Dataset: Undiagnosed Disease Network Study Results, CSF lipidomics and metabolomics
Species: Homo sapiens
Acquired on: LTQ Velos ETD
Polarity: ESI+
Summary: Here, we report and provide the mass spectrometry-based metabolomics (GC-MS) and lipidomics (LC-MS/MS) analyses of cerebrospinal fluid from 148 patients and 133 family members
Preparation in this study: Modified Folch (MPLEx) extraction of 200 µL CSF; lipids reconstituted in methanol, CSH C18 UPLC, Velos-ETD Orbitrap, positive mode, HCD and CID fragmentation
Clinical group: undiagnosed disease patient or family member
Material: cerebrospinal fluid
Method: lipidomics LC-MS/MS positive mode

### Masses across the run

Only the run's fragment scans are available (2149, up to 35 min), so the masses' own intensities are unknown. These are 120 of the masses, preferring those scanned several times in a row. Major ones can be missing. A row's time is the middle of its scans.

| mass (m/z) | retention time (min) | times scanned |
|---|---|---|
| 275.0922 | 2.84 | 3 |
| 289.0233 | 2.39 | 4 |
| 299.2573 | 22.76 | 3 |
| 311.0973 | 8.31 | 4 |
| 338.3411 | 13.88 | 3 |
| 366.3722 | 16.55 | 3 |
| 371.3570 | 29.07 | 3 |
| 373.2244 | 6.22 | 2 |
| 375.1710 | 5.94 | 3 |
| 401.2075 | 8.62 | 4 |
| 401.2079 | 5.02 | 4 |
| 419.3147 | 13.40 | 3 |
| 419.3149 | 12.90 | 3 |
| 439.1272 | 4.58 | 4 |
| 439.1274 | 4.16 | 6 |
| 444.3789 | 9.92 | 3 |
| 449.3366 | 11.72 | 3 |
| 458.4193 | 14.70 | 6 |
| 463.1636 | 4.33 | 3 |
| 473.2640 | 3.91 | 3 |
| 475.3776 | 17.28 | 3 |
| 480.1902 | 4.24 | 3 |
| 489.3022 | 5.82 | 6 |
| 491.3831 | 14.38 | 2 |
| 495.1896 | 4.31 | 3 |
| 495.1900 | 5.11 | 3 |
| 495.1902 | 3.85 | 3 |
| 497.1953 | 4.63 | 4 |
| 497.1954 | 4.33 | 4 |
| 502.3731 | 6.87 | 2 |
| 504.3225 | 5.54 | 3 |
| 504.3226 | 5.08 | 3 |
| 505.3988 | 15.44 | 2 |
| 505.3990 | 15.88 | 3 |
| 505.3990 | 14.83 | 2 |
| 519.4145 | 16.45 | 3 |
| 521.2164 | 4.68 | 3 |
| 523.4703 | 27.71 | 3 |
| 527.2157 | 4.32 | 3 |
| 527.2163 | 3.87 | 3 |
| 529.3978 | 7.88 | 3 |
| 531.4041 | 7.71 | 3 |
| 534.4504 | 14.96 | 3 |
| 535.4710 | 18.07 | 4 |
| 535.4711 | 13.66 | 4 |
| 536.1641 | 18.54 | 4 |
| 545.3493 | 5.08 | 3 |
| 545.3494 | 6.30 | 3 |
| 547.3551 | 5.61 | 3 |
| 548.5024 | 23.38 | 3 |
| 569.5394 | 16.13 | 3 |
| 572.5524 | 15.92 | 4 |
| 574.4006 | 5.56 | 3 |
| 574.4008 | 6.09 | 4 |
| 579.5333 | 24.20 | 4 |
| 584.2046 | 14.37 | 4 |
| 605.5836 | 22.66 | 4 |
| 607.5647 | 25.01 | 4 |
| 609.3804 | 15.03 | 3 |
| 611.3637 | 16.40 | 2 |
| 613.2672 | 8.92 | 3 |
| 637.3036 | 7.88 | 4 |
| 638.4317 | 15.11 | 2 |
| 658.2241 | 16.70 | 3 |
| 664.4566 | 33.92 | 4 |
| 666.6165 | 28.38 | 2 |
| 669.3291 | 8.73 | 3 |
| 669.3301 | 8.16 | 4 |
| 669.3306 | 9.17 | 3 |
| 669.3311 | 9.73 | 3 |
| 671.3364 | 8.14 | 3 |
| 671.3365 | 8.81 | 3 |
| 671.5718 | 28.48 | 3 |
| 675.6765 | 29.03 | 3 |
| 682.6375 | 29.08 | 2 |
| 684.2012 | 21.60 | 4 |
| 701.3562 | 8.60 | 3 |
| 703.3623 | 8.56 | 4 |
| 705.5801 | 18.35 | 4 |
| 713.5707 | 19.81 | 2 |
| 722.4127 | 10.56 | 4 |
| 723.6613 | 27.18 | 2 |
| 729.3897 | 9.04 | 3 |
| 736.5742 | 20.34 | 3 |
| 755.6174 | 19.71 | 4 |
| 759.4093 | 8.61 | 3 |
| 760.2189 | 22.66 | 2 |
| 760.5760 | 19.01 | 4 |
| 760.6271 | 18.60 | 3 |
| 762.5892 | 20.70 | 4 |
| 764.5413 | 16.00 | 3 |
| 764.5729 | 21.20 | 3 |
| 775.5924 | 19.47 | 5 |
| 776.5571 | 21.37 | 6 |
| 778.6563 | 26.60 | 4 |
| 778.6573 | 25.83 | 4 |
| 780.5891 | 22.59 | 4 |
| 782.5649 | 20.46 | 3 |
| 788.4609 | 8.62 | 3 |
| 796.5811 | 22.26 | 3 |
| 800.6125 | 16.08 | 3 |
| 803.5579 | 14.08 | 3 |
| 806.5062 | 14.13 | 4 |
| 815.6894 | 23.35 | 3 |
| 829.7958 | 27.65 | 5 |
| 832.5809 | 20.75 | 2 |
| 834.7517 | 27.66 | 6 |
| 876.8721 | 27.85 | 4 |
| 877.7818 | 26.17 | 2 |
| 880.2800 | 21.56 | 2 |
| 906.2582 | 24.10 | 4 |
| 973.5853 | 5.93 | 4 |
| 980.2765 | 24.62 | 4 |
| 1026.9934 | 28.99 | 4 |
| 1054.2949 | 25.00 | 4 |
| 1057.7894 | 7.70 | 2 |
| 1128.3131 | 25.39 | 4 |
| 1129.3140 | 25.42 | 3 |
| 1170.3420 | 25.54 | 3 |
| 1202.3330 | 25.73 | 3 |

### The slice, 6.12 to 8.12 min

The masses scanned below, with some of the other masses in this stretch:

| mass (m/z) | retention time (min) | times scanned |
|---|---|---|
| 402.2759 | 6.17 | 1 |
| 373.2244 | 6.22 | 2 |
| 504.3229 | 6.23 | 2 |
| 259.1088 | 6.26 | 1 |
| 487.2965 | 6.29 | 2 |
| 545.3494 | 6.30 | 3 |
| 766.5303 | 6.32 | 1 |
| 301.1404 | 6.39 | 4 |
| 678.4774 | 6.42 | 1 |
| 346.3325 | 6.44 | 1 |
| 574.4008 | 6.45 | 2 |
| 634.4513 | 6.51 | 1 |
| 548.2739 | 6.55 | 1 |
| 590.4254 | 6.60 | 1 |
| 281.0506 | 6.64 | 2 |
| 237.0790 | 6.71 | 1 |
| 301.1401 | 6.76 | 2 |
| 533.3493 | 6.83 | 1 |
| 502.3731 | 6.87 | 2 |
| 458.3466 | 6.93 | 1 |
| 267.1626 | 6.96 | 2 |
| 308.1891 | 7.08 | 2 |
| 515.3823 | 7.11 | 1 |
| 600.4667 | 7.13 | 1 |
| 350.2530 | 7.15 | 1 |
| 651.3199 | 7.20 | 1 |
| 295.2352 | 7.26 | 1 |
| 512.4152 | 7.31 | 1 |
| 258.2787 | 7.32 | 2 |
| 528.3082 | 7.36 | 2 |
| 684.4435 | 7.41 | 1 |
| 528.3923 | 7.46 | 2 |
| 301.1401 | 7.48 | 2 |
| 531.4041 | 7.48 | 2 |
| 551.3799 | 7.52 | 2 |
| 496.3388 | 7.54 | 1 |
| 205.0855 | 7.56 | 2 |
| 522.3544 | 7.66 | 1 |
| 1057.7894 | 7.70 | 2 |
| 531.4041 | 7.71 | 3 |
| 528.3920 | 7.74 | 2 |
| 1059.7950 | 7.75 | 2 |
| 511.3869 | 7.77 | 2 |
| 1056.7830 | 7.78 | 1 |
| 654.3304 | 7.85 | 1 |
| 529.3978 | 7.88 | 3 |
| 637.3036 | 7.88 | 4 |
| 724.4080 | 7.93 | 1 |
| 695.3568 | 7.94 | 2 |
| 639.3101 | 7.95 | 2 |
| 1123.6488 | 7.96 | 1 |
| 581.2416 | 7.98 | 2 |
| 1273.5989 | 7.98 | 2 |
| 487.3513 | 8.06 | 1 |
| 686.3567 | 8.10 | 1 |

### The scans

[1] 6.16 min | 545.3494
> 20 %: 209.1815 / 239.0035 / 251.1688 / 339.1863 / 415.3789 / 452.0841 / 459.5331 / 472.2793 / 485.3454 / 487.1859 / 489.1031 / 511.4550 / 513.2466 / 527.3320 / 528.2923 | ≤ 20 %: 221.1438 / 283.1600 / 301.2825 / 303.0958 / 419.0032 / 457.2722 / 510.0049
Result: Tentative composition C31H50N2O4P+. This ion alone may not settle the call. Some main peaks are unassigned, so the spectrum may be mixed.

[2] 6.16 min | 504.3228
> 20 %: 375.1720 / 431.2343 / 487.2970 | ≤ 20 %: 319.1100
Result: Neutral losses: NH3 to 487.2970. Tentative composition C29H47NO4P+.
Chance of each structure for C29H43O4P [M+NH4]+:
- CC(C)(C)c1cc2c(c(C(C)(C)C)c1)OP(=O)(O)Oc1c(cc(C(C)(C)C)cc1C(C)(C)C)C2 0.47
- something else 0.53

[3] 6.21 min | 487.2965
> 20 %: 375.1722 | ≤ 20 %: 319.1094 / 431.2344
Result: Neutral losses: C4H8 to 431.2344. Assigned product ions: 431.2344 C25H36O4P+, 375.1722 C21H28O4P+, 319.1094 C17H20O4P+. Tentatively CC(C)(C)c1cc2c(c(C(C)(C)C)c1)OP(=O)(O)Oc1c(cc(C(C)(C)C)cc1C(C)(C)C)C2 (C29H43O4P, [M+H]+). Class: Organic phosphoric acids and derivatives.
Chance of each structure for C29H43O4P [M+H]+:
- CC(C)(C)c1cc2c(c(C(C)(C)C)c1)OP(=O)(O)Oc1c(cc(C(C)(C)C)cc1C(C)(C)C)C2 0.54
- CC(C)(C)c1ccc2c(C(C)(C)C)c1Cc1c(C(C)(C)C)ccc(c1C(C)(C)C)OP(=O)(O)O2 0.04
- COP1(=O)Oc2c(cc(C(C)(C)C)cc2C(C)(C)C)-c2cc(C(C)(C)C)cc(C(C)(C)C)c2O1 0.04
- CC(C)(C)c1cc2c(c(C(C)(C)C)c1)Cc1c(cc(C(C)(C)C)cc1C(C)(C)C)OP(=O)(O)O2 0.04
- something else 0.34

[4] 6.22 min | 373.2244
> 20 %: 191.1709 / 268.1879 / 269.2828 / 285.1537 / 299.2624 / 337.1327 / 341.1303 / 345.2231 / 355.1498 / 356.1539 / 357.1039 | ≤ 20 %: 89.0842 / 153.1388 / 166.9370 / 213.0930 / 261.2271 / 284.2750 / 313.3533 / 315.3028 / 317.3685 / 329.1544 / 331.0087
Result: Low-mass fragments fit 153.1388 C9H17N2+. No formula scored well. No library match.

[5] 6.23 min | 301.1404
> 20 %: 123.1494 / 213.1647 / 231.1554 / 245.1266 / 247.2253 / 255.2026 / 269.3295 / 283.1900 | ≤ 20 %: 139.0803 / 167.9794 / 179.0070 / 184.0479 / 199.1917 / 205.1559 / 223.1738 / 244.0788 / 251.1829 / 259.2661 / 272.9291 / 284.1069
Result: The ion is C16H22NaO4+. This ion alone may not settle the call.

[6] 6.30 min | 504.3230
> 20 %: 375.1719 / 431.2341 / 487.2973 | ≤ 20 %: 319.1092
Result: Neutral losses: NH3 to 487.2973. Fragments: 431.2341 C25H36O4P+, 375.1719 C21H28O4P+. Tentative composition C29H47NO4P+.
Chance of each structure for C29H43O4P [M+NH4]+:
- CC(C)(C)c1cc2c(c(C(C)(C)C)c1)OP(=O)(O)Oc1c(cc(C(C)(C)C)cc1C(C)(C)C)C2 0.47
- something else 0.53

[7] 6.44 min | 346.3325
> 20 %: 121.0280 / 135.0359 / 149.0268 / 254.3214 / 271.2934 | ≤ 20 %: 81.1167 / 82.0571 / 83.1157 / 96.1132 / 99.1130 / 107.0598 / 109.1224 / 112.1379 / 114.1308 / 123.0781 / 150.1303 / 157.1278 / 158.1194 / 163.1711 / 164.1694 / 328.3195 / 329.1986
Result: Low-mass fragments fit 107.0598 C6H7N2+. No formula scored well. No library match.

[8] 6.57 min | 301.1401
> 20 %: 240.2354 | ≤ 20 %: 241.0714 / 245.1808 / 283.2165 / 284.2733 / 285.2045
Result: Tentative composition C16H22NaO4+. This ion alone may not settle the call.

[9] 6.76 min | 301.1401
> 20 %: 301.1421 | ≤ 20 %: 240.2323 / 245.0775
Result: Neutral losses: C4H8 to 245.0775. Tentative composition C16H22NaO4+. This ion alone may not settle the call.

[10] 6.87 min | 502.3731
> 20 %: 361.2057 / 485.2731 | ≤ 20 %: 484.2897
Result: The ion is C27H52NO7+. This scan alone may not settle the call. Some main peaks are unassigned, so the spectrum may be mixed.

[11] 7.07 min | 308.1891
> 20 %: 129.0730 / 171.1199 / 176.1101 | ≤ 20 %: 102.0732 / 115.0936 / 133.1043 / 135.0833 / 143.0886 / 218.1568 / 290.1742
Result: Candidate ion formulas, none certain: C14H30NO4S+ 0.47. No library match.

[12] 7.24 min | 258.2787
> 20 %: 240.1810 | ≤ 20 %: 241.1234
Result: Tentative composition C16H36NO+. Some main peaks are unassigned, so the spectrum may be mixed.

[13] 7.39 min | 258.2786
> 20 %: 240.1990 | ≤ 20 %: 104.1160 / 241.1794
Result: Tentative composition C16H36NO+. Some main peaks are unassigned, so the spectrum may be mixed.

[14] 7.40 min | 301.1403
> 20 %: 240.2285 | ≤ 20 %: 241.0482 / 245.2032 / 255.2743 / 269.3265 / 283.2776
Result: The ion is C16H22NaO4+. This ion alone may not settle the call.

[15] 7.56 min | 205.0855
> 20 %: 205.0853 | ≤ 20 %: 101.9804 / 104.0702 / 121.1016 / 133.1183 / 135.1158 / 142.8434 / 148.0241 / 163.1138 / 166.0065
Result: Tentative composition C12H13O3+. This scan alone may not settle the call.

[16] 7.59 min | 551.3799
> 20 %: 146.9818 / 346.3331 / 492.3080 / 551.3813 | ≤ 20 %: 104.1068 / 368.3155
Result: Neutral losses: C3H9N to 492.3080. Low-mass fragments fit 104.1068 C5H14NO+. No formula scored well. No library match.

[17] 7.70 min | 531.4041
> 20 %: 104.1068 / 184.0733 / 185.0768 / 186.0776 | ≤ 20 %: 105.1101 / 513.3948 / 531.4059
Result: Neutral losses: H2O to 513.3948. Low-mass fragments fit 104.1068 C5H14NO+. Often a marker: 104.1068 (choline); isomers are possible. No formula scored well. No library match.

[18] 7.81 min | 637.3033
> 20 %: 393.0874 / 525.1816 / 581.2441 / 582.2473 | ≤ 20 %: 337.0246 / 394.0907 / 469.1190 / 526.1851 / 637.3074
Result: Neutral losses: C4H8 to 581.2441. Fragments: 581.2441 C29H43O8P2+, 525.1816 C25H35O8P2+. Tentative composition C33H51O8P2+.
Chance of each structure for C33H50O8P2 [M+H]+:
- CC(C)(C)c1ccc(OP2(=O)OCC3(CO2)COP(=O)(Oc2ccc(C(C)(C)C)cc2C(C)(C)C)OC3)c(C(C)(C)C)c1 0.47
- something else 0.53

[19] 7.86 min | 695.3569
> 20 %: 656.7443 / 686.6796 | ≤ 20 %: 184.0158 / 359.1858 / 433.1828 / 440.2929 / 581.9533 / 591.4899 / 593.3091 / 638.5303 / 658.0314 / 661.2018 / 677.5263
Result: Tentative composition C35H57N2O8P2+. This ion alone may not settle the call. Some main peaks are unassigned, so the spectrum may be mixed.

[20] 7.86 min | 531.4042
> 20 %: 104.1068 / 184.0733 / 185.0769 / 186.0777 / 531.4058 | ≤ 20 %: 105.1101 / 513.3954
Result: Neutral losses: H2O to 513.3954. Low-mass fragments fit 104.1068 C5H14NO+. Often a marker: 104.1068 (choline); isomers are possible. No formula scored well. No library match.

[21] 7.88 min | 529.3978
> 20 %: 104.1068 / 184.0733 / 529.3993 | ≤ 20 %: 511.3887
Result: Neutral losses: H2O to 511.3887. Low-mass fragments fit 104.1068 C5H14NO+. Often a marker: 104.1068 (choline); isomers are possible. Candidate ion formulas, none certain: C25H58N2O7P+ 0.42. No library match.

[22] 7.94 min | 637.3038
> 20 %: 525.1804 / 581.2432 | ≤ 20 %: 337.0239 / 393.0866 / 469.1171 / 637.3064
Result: Neutral losses: C4H8 to 581.2432. Tentative composition C33H51O8P2+. This ion alone may not settle the call.

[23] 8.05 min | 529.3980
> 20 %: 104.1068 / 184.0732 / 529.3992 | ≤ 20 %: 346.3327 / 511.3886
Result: Neutral losses: H2O to 511.3886. Candidate ion formulas, none certain: C32H53N2O4+ 0.73; C25H58N2O7P+ 0.24. The first would be C32H52N2O4 as [M+H]+. If C32H53N2O4+: assigned ions: 511.3886 C32H51N2O3+, 104.1068 C5H14NO+. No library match.

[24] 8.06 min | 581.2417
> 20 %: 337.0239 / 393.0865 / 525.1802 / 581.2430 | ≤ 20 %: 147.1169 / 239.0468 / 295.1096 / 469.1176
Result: Neutral losses: C4H8 to 525.1802. Low-mass fragments fit 147.1169 C11H15+. No formula scored well. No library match.

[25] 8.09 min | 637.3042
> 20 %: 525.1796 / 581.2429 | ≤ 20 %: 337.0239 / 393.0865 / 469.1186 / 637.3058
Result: Neutral losses: C4H8 to 581.2429. Tentative composition C33H51O8P2+. This ion alone may not settle the call.

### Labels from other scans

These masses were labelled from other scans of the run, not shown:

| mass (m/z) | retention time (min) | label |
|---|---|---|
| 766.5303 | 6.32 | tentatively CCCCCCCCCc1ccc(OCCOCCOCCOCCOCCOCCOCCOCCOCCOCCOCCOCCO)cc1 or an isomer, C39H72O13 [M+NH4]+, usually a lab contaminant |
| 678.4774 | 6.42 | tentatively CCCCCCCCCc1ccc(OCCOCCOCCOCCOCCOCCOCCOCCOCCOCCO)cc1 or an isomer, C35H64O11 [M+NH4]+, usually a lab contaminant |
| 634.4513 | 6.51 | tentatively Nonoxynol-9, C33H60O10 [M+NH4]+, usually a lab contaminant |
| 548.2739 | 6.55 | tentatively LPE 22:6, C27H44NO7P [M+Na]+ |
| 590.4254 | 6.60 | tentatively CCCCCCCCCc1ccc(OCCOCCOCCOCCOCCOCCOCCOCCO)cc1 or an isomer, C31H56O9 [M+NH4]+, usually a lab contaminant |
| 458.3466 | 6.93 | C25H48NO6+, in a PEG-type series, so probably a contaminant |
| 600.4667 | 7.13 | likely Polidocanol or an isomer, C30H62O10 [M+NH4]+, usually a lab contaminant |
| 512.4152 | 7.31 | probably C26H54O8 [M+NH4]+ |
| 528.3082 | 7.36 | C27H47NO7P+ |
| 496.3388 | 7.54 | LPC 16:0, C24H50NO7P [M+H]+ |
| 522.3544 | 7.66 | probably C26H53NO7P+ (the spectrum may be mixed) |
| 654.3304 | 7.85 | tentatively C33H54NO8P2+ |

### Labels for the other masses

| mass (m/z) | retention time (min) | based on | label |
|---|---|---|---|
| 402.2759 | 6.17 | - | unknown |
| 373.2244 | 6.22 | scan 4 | unknown |
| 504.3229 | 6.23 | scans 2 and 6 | tentatively C29H47NO4P+ |
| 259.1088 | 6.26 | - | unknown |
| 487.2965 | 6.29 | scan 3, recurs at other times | tentatively CC(C)(C)c1cc2c(c(C(C)(C)C)c1)OP(=O)(O)Oc1c(cc(C(C)(C)C)cc1C(C)(C)C)C2, C29H43O4P [M+H]+, usually a lab contaminant (perhaps background, or a peak's tail) |
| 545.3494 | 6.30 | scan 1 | tentatively C31H50N2O4P+ (the spectrum may be mixed) |
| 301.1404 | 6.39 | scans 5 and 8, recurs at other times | probably C16H22NaO4+ (perhaps background, or a peak's tail) |
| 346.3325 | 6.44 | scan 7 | unknown |
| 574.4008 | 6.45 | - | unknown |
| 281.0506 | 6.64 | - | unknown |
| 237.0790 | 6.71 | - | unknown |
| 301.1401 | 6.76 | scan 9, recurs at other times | tentatively C16H22NaO4+ (perhaps background, or a peak's tail) |
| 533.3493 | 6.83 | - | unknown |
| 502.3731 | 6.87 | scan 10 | probably C27H52NO7+ (the spectrum may be mixed), in a PEG-type series, so probably a contaminant |
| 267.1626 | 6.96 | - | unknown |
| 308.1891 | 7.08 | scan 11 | unknown |
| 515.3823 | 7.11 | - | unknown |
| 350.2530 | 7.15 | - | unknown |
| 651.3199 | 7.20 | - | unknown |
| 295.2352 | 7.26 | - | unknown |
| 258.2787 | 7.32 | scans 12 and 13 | tentatively C16H36NO+ (the spectrum may be mixed) |
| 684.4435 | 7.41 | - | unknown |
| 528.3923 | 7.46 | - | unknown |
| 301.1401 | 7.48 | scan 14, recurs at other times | probably C16H22NaO4+ (perhaps background, or a peak's tail) |
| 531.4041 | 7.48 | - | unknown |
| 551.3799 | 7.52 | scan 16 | unknown |
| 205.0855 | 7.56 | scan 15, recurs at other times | tentatively C12H13O3+ (perhaps background, or a peak's tail) |
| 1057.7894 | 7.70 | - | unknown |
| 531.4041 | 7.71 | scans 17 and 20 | unknown |
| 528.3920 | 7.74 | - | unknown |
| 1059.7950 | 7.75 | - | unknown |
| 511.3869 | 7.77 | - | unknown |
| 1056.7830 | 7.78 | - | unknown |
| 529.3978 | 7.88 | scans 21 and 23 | unknown |
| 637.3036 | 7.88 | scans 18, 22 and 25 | tentatively C33H51O8P2+ |
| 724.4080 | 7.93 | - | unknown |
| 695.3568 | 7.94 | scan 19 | tentatively C35H57N2O8P2+ (the spectrum may be mixed) |
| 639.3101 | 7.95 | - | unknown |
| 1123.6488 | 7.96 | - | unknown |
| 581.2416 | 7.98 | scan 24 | unknown |
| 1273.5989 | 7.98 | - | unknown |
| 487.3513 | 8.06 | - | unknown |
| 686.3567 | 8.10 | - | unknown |